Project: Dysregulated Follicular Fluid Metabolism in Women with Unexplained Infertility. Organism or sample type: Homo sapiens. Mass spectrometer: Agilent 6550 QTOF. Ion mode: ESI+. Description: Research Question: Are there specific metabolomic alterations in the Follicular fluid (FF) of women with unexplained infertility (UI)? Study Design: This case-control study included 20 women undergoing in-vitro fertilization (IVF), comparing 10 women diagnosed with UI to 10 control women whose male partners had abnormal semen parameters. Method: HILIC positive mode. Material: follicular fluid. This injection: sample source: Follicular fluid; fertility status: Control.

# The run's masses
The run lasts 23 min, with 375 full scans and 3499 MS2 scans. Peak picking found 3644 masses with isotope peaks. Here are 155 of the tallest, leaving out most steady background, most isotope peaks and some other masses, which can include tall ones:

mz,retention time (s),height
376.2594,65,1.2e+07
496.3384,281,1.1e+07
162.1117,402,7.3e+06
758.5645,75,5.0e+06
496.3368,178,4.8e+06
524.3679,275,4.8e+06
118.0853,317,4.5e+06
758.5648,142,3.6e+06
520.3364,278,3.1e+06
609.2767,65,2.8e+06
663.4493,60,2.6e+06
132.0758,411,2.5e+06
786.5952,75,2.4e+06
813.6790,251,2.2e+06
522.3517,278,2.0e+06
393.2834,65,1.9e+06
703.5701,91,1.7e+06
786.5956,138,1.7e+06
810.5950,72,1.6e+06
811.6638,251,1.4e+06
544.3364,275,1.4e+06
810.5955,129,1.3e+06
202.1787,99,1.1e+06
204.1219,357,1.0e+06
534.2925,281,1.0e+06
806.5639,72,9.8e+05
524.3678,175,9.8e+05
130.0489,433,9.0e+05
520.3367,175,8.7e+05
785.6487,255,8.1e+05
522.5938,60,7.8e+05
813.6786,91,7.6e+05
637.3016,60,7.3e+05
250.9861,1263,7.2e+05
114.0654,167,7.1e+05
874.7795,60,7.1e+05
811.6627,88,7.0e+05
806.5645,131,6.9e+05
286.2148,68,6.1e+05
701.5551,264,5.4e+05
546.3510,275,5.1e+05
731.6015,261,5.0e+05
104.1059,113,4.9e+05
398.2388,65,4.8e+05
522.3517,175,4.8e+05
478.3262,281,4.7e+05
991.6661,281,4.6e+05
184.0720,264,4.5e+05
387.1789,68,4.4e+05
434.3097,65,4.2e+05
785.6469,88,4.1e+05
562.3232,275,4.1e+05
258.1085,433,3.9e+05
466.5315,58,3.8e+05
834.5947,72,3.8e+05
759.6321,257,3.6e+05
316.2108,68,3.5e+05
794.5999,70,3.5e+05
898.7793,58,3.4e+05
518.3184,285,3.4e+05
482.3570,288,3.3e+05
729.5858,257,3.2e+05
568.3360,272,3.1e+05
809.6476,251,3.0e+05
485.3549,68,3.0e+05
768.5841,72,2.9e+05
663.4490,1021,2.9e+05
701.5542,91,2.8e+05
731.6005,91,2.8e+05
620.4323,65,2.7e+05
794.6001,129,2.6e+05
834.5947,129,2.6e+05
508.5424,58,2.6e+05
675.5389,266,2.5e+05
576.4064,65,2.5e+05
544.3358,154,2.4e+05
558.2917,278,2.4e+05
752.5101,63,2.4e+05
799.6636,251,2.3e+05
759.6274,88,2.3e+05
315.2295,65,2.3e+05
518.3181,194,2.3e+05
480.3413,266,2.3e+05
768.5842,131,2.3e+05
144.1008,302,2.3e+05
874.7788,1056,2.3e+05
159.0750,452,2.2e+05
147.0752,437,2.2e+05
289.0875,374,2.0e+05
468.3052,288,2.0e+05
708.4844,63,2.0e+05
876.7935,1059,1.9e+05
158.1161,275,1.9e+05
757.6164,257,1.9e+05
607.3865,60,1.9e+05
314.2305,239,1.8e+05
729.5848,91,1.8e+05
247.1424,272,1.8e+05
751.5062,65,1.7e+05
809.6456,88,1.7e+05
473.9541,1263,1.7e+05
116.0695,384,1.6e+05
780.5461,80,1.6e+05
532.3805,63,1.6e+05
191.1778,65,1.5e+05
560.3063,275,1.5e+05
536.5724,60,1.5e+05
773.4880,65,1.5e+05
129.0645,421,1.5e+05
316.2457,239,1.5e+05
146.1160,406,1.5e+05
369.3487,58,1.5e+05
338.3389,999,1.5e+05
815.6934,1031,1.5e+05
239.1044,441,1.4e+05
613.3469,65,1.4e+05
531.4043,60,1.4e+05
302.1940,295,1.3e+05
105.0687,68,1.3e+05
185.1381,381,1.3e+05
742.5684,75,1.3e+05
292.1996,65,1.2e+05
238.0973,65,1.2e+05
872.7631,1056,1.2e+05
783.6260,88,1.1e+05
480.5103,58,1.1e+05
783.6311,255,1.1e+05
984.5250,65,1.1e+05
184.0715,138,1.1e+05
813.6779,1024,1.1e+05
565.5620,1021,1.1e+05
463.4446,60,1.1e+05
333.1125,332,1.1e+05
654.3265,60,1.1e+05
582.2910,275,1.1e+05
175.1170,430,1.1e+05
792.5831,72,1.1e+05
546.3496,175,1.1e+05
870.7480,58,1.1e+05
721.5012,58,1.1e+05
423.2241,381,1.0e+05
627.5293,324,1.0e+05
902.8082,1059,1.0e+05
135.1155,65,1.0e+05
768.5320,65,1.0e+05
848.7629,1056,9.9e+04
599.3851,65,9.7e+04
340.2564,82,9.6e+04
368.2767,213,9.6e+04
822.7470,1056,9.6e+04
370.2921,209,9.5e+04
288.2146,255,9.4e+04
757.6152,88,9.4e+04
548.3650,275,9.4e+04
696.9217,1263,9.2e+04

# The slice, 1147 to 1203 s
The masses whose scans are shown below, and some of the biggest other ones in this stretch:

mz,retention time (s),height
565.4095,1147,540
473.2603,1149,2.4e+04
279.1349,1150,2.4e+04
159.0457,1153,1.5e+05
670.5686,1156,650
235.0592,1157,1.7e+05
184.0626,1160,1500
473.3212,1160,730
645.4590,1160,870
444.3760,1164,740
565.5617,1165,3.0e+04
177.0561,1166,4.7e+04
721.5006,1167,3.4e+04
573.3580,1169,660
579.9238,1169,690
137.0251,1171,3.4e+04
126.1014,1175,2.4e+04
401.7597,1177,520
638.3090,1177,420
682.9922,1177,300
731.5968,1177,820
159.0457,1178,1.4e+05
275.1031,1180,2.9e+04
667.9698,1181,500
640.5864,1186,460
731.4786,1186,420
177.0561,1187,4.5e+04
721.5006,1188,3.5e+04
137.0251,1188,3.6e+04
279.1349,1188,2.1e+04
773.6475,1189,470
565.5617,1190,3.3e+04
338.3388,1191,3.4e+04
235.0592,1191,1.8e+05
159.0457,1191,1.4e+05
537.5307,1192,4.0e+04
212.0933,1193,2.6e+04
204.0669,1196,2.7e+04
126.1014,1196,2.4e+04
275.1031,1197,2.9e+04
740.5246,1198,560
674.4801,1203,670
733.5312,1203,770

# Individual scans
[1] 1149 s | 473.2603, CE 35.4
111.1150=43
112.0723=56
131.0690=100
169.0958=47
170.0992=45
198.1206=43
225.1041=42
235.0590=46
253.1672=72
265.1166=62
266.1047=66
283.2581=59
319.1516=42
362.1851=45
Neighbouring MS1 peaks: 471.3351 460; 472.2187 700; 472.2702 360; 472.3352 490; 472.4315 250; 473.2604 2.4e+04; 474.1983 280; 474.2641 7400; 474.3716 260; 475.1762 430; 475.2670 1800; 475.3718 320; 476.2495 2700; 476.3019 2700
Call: Low-mass fragments fit 169.0958 C8H13N2O2+, 131.0690 C6H11O3+.

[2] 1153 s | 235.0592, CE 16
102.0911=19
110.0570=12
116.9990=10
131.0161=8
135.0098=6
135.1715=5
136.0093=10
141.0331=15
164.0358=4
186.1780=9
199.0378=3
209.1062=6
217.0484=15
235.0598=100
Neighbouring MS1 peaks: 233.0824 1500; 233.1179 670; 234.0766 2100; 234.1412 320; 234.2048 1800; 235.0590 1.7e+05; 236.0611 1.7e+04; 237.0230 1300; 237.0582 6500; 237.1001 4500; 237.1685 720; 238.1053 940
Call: Mass differences fit H2O to 217.0484, 2 H2O to 199.0378.

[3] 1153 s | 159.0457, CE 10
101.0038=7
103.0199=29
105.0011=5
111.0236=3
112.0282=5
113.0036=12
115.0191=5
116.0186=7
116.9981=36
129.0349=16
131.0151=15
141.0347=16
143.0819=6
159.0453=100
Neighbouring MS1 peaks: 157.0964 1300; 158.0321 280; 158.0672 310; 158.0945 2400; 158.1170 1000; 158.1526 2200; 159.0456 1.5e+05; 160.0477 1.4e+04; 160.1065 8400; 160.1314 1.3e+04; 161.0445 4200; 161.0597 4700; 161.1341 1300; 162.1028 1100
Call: Mass differences fit H2O to 141.0347, C2H4 to 131.0151, CH2O to 129.0349, C3H6 to 116.9981.

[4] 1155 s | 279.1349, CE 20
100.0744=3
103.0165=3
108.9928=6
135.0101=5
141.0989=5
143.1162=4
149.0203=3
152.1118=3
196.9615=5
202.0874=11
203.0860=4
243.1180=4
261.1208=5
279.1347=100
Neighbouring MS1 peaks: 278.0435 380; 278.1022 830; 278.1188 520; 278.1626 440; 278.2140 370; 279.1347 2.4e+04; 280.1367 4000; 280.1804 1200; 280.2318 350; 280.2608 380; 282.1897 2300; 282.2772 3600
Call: Low-mass fragments fit 143.1162 C7H15N2O+, 100.0744 C5H10NO+.

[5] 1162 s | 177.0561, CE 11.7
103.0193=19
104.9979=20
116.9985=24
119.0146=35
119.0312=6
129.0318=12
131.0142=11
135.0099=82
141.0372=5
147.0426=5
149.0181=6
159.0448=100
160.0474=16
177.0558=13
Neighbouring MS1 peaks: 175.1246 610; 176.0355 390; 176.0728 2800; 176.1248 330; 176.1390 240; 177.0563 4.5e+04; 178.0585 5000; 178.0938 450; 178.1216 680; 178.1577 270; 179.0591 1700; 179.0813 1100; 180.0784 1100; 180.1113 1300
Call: Likely aluminium adduct ion: AlC5H12NO4+. Estimated probability 0.73.

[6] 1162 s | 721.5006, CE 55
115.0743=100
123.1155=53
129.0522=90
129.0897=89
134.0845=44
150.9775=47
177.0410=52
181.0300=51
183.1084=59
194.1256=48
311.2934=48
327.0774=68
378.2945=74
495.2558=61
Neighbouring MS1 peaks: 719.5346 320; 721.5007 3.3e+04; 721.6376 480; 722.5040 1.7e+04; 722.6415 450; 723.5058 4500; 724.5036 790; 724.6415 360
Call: Low-mass fragments fit 129.0897 C7H13O2+, 123.1155 C9H15+, 115.0743 C6H11O2+.

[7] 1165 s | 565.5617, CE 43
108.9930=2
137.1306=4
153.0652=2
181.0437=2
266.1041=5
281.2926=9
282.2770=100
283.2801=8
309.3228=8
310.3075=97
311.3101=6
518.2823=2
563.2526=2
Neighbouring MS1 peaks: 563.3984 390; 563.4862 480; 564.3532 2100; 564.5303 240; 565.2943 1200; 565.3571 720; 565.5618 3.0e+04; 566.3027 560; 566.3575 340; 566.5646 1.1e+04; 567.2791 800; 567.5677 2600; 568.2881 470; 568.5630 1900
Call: Likely N-[2-(hexadecanoylamino)ethyl]octadecanamide, CCCCCCCCCCCCCCCCCC(=O)NCCNC(=O)CCCCCCCCCCCCCCC or a close isomer (C36H72N2O2, [M+H]+). Estimated probability 0.71.
Assigned peaks: 310.3075 = C20H40NO+; 309.3228 = C20H41N2+; 282.2770 = C18H36NO+; 281.2926 = C18H37N2+

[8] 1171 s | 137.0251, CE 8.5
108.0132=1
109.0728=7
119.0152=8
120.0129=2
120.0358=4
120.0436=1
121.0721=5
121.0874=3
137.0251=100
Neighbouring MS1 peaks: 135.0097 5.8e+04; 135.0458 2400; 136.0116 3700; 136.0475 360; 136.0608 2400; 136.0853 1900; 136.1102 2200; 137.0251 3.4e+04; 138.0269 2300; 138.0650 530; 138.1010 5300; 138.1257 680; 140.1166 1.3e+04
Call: Ion formula probably C4H9O3S+. A better scan would help confirm this.

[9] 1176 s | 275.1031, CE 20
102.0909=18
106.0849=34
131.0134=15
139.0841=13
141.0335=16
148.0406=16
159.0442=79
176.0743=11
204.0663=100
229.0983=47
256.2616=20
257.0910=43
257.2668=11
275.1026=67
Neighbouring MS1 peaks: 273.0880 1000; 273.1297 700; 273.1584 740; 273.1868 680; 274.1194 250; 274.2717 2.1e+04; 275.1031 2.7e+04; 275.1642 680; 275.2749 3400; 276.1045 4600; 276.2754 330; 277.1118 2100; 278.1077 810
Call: Mass differences fit H2O to 257.0910, CH2O2 to 229.0983. Low-mass fragments fit 106.0849 C4H12NO2+.

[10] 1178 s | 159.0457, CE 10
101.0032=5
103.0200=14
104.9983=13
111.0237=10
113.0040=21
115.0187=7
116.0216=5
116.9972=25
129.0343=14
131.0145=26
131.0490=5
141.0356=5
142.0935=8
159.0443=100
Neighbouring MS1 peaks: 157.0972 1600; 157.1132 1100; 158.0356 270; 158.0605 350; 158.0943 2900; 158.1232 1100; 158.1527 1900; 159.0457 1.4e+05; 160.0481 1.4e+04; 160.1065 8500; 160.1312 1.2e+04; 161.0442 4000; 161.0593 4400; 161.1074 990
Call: Mass differences fit H2O to 141.0356, C2H4 to 131.0145, CH2O to 129.0343, C2H6O to 113.0040.

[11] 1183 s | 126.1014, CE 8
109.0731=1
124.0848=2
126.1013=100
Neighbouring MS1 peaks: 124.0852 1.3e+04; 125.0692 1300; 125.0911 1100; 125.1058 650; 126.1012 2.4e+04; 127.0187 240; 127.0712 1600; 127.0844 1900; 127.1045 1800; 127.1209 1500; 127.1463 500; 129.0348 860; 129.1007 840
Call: Ion formula C6H12N3+; adduct and structure open. A better scan would help confirm this.

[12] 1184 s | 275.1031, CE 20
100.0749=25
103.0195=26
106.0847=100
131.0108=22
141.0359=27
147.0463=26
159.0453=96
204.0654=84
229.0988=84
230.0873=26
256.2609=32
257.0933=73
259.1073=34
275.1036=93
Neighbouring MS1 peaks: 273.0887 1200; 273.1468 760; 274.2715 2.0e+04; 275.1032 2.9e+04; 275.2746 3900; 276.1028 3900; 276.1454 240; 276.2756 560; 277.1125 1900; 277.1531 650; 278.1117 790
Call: Mass differences fit H2O to 257.0933. Low-mass fragments fit 100.0749 C5H10NO+.

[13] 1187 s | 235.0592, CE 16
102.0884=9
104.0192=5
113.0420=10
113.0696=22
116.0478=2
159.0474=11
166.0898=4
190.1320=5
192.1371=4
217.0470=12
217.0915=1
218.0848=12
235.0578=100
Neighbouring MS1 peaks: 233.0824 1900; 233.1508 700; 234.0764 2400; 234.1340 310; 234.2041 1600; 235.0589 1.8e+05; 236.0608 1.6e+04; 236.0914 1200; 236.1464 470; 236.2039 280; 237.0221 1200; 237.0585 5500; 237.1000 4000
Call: Low-mass fragments fit 116.0478 C8H6N+, 113.0696 C5H9N2O+.

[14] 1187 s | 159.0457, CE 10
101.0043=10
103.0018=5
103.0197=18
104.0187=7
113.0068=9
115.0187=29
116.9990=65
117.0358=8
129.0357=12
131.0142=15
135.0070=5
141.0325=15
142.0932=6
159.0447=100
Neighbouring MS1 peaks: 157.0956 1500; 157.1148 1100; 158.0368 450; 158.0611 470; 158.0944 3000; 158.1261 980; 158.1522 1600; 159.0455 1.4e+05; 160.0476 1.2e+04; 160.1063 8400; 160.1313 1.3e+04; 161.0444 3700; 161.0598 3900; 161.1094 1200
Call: Mass differences fit C2H4 to 131.0142, CH2O to 129.0357, C2H2O to 117.0358, C3H6 to 116.9990.

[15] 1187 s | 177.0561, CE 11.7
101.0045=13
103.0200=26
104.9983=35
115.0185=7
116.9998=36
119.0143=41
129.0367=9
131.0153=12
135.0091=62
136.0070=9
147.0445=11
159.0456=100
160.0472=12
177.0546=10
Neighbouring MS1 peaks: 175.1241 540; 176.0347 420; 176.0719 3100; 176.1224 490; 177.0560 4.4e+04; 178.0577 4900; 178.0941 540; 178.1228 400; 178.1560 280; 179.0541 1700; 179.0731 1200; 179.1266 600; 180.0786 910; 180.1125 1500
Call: Likely aluminium adduct ion: AlC5H12NO4+. Estimated probability 0.73.

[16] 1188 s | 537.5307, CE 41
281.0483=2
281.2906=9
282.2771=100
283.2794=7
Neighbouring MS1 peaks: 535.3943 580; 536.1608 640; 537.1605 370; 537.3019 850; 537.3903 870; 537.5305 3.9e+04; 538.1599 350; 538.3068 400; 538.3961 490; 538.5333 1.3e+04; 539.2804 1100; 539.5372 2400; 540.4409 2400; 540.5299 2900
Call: Ion formula C34H69N2O2+; adduct and structure open. A better scan would help confirm this. Estimated probability 0.98.
Assigned peaks: 282.2771 = C18H36NO+

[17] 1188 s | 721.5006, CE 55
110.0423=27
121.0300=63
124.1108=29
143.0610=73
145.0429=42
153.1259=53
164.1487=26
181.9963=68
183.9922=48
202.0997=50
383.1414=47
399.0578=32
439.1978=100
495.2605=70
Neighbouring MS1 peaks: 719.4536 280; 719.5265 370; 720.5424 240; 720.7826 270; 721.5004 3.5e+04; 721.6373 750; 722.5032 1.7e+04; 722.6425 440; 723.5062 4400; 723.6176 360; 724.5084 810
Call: Low-mass fragments fit 153.1259 C10H17O+, 124.1108 C8H14N+.

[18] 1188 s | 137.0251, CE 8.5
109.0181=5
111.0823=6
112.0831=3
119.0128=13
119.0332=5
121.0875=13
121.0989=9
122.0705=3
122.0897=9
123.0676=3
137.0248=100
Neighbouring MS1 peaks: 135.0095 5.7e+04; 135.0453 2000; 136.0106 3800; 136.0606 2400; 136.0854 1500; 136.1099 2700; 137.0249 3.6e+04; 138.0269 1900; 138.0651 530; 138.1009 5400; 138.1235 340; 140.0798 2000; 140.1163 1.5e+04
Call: Ion formula probably C4H9O3S+. A better scan would help confirm this.

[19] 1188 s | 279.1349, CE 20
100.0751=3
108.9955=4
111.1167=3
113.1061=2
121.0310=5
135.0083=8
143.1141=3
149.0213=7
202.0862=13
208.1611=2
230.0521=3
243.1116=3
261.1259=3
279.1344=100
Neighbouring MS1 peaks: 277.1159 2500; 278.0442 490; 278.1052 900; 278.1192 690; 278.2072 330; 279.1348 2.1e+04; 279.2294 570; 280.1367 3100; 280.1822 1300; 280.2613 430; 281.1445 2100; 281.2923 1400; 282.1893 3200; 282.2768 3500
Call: Low-mass fragments fit 113.1061 C6H13N2+, 100.0751 C5H10NO+.

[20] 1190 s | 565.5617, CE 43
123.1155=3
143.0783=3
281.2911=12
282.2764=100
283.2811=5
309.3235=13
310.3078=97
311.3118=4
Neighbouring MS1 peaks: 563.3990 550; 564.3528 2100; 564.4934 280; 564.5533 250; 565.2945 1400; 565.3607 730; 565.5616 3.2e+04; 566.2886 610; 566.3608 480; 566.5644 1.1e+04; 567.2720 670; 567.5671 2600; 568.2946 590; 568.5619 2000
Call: Likely N-[2-(hexadecanoylamino)ethyl]octadecanamide, CCCCCCCCCCCCCCCCCC(=O)NCCNC(=O)CCCCCCCCCCCCCCC or a close isomer (C36H72N2O2, [M+H]+). Estimated probability 0.72.
Assigned peaks: 310.3078 = C20H40NO+; 309.3235 = C20H41N2+; 282.2764 = C18H36NO+

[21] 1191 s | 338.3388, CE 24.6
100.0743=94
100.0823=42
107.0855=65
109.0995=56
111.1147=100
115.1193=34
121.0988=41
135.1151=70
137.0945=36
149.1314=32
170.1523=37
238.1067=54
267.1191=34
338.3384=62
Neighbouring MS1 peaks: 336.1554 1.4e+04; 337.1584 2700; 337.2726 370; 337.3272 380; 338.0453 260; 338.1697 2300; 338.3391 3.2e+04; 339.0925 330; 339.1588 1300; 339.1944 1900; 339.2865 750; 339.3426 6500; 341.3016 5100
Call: Ion formula probably C22H44NO+.

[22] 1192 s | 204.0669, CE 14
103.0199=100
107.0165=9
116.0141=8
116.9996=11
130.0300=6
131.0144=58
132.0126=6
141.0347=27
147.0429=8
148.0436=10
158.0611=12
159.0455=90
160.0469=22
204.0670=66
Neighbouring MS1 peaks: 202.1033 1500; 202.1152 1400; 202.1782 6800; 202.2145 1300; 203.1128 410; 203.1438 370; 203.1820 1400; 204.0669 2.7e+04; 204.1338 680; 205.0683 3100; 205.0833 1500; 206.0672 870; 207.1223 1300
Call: Mass differences fit CH3NO to 159.0455, CH2O2 to 158.0611. Tentative formulas, best first: C8H14NO3S+ 0.73. Assuming C8H14NO3S+: assigned product ions: 159.0455 C7H11O2S+, 158.0611 C7H12NOS+, 141.0347 C7H9OS+, 131.0144 C5H7O2S+, 130.0300 C5H8NOS+, 116.9996 C4H5O2S+, 103.0199 C4H7OS+.

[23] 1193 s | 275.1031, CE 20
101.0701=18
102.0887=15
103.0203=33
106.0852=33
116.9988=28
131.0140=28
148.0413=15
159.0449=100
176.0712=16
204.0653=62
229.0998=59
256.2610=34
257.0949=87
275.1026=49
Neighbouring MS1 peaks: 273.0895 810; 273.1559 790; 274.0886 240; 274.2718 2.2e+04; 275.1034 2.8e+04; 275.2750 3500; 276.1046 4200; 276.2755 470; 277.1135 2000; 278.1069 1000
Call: Low-mass fragments fit 106.0852 C4H12NO2+, 101.0701 C4H9N2O+.

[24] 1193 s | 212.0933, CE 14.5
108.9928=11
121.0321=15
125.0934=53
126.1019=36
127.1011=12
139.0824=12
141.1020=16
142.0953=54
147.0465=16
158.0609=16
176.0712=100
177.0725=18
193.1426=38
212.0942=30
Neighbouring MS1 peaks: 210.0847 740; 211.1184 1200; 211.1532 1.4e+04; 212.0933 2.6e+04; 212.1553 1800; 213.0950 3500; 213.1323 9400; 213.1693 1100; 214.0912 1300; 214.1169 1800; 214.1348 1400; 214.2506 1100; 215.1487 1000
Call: Mass differences fit 2 H2O to 176.0712, 3 H2O to 158.0609.

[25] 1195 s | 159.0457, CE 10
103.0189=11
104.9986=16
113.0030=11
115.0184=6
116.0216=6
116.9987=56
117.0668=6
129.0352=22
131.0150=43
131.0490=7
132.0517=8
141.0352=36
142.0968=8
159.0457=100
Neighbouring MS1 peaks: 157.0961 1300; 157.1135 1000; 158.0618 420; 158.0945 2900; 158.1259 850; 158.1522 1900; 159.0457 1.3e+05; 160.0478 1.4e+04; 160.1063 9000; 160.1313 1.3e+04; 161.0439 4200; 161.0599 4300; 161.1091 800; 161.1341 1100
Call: Mass differences fit H2O to 141.0352, C2H4 to 131.0150, CH2O to 129.0352, C3H6 to 116.9987.

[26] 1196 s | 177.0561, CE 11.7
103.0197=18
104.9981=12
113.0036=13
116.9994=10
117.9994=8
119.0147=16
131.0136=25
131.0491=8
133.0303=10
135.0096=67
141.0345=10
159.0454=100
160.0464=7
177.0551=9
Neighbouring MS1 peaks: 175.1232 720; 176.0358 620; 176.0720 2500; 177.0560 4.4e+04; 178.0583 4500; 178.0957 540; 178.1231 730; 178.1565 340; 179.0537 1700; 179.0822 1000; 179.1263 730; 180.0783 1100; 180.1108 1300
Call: Likely aluminium adduct ion: AlC5H12NO4+. Estimated probability 0.73.

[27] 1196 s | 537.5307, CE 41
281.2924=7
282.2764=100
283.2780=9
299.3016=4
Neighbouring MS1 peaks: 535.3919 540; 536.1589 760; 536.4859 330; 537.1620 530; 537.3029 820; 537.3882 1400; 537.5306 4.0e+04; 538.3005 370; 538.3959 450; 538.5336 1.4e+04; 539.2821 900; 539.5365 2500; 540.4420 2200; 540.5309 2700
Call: [M+H]+ of C34H68N2O2; a weak lead is N-[2-(hexadecanoylamino)ethyl]hexadecanamide, CCCCCCCCCCCCCCCC(=O)NCCNC(=O)CCCCCCCCCCCCCCC or something close to it. Estimated probability 0.67. Likely class: Fatty Acyls.
Assigned peaks: 282.2764 = C18H36NO+; 281.2924 = C18H37N2+

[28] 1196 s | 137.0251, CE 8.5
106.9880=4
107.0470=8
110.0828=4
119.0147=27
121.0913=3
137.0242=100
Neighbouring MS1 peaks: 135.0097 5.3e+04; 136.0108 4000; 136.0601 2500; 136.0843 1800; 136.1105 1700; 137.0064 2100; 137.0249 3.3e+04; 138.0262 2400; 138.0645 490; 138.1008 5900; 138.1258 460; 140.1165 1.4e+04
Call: Ion formula probably C4H9O3S+. A better scan would help confirm this. Estimated probability 0.69.
Assigned peaks: 137.0242 = precursor; 119.0147 = C4H7O2S+

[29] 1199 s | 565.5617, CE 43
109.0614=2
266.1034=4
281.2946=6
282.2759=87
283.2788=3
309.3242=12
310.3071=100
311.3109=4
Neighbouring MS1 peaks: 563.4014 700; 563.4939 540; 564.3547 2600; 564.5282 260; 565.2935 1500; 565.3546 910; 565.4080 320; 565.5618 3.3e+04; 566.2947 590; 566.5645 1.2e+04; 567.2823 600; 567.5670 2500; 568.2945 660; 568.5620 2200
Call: Likely N-[2-(hexadecanoylamino)ethyl]octadecanamide, CCCCCCCCCCCCCCCCCC(=O)NCCNC(=O)CCCCCCCCCCCCCCC or a close isomer (C36H72N2O2, [M+H]+). Estimated probability 0.72.
Assigned peaks: 310.3071 = C20H40NO+; 282.2759 = C18H36NO+

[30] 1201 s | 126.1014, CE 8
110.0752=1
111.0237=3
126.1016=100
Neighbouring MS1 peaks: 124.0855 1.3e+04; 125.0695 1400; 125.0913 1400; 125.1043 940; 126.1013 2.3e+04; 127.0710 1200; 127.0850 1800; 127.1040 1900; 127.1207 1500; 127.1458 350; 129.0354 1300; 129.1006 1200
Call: Ion formula probably C6H12N3+. A better scan would help confirm this.

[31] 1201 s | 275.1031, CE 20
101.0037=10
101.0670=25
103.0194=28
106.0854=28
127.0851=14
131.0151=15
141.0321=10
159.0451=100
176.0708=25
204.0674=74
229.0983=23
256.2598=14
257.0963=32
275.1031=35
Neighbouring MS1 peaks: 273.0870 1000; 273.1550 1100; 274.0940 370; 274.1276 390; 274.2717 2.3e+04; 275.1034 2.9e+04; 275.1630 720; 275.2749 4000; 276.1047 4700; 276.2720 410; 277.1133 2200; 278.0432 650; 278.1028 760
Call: Mass differences fit CH2O2 to 229.0983. Low-mass fragments fit 127.0851 C6H11N2O+, 106.0854 C4H12NO2+.

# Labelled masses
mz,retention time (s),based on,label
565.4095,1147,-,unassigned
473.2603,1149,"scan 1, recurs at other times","unassigned (perhaps background, or a peak's tail)"
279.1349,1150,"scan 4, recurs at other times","unassigned (perhaps background, or a peak's tail)"
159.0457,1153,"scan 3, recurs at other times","unassigned (perhaps background, or a peak's tail)"
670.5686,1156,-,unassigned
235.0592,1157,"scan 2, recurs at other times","unassigned (perhaps background, or a peak's tail)"
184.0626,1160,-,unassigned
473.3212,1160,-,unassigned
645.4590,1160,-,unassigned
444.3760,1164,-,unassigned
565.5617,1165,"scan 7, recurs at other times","likely N-[2-(hexadecanoylamino)ethyl]octadecanamide or an isomer, C36H72N2O2 [M+H]+, usually a lab contaminant (perhaps background, or a peak's tail)"
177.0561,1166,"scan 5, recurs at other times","probably an aluminium adduct ion (perhaps background, or a peak's tail)"
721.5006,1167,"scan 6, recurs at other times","unassigned (perhaps background, or a peak's tail)"
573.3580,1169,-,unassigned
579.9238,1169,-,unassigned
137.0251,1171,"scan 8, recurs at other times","tentatively C4H9O3S+ (perhaps background, or a peak's tail)"
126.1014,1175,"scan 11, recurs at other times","probably C6H12N3+ (perhaps background, or a peak's tail)"
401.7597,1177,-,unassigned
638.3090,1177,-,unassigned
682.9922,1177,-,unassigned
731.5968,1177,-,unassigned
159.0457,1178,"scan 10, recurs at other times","unassigned (perhaps background, or a peak's tail)"
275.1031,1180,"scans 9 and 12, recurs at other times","unassigned (perhaps background, or a peak's tail)"
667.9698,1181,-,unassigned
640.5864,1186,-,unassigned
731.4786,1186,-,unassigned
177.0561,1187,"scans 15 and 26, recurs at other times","probably an aluminium adduct ion (perhaps background, or a peak's tail)"
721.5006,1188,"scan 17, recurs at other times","unassigned (perhaps background, or a peak's tail)"
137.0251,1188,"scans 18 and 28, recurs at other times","tentatively C4H9O3S+ (perhaps background, or a peak's tail)"
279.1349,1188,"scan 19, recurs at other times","unassigned (perhaps background, or a peak's tail)"
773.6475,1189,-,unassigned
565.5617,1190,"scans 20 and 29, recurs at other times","likely N-[2-(hexadecanoylamino)ethyl]octadecanamide or an isomer, C36H72N2O2 [M+H]+, usually a lab contaminant (perhaps background, or a peak's tail)"
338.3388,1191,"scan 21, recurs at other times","tentatively C22H44NO+ (perhaps background, or a peak's tail)"
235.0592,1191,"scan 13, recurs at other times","unassigned (perhaps background, or a peak's tail)"
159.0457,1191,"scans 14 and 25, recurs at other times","unassigned (perhaps background, or a peak's tail)"
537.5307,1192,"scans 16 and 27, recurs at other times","tentatively N-[2-(hexadecanoylamino)ethyl]hexadecanamide or an isomer, C34H68N2O2 [M+H]+, usually a lab contaminant (perhaps background, or a peak's tail)"
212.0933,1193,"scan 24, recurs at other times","unassigned (perhaps background, or a peak's tail)"
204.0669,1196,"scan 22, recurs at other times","unassigned (perhaps background, or a peak's tail)"
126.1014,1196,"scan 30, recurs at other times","tentatively C6H12N3+ (perhaps background, or a peak's tail)"
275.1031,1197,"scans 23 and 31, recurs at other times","unassigned (perhaps background, or a peak's tail)"
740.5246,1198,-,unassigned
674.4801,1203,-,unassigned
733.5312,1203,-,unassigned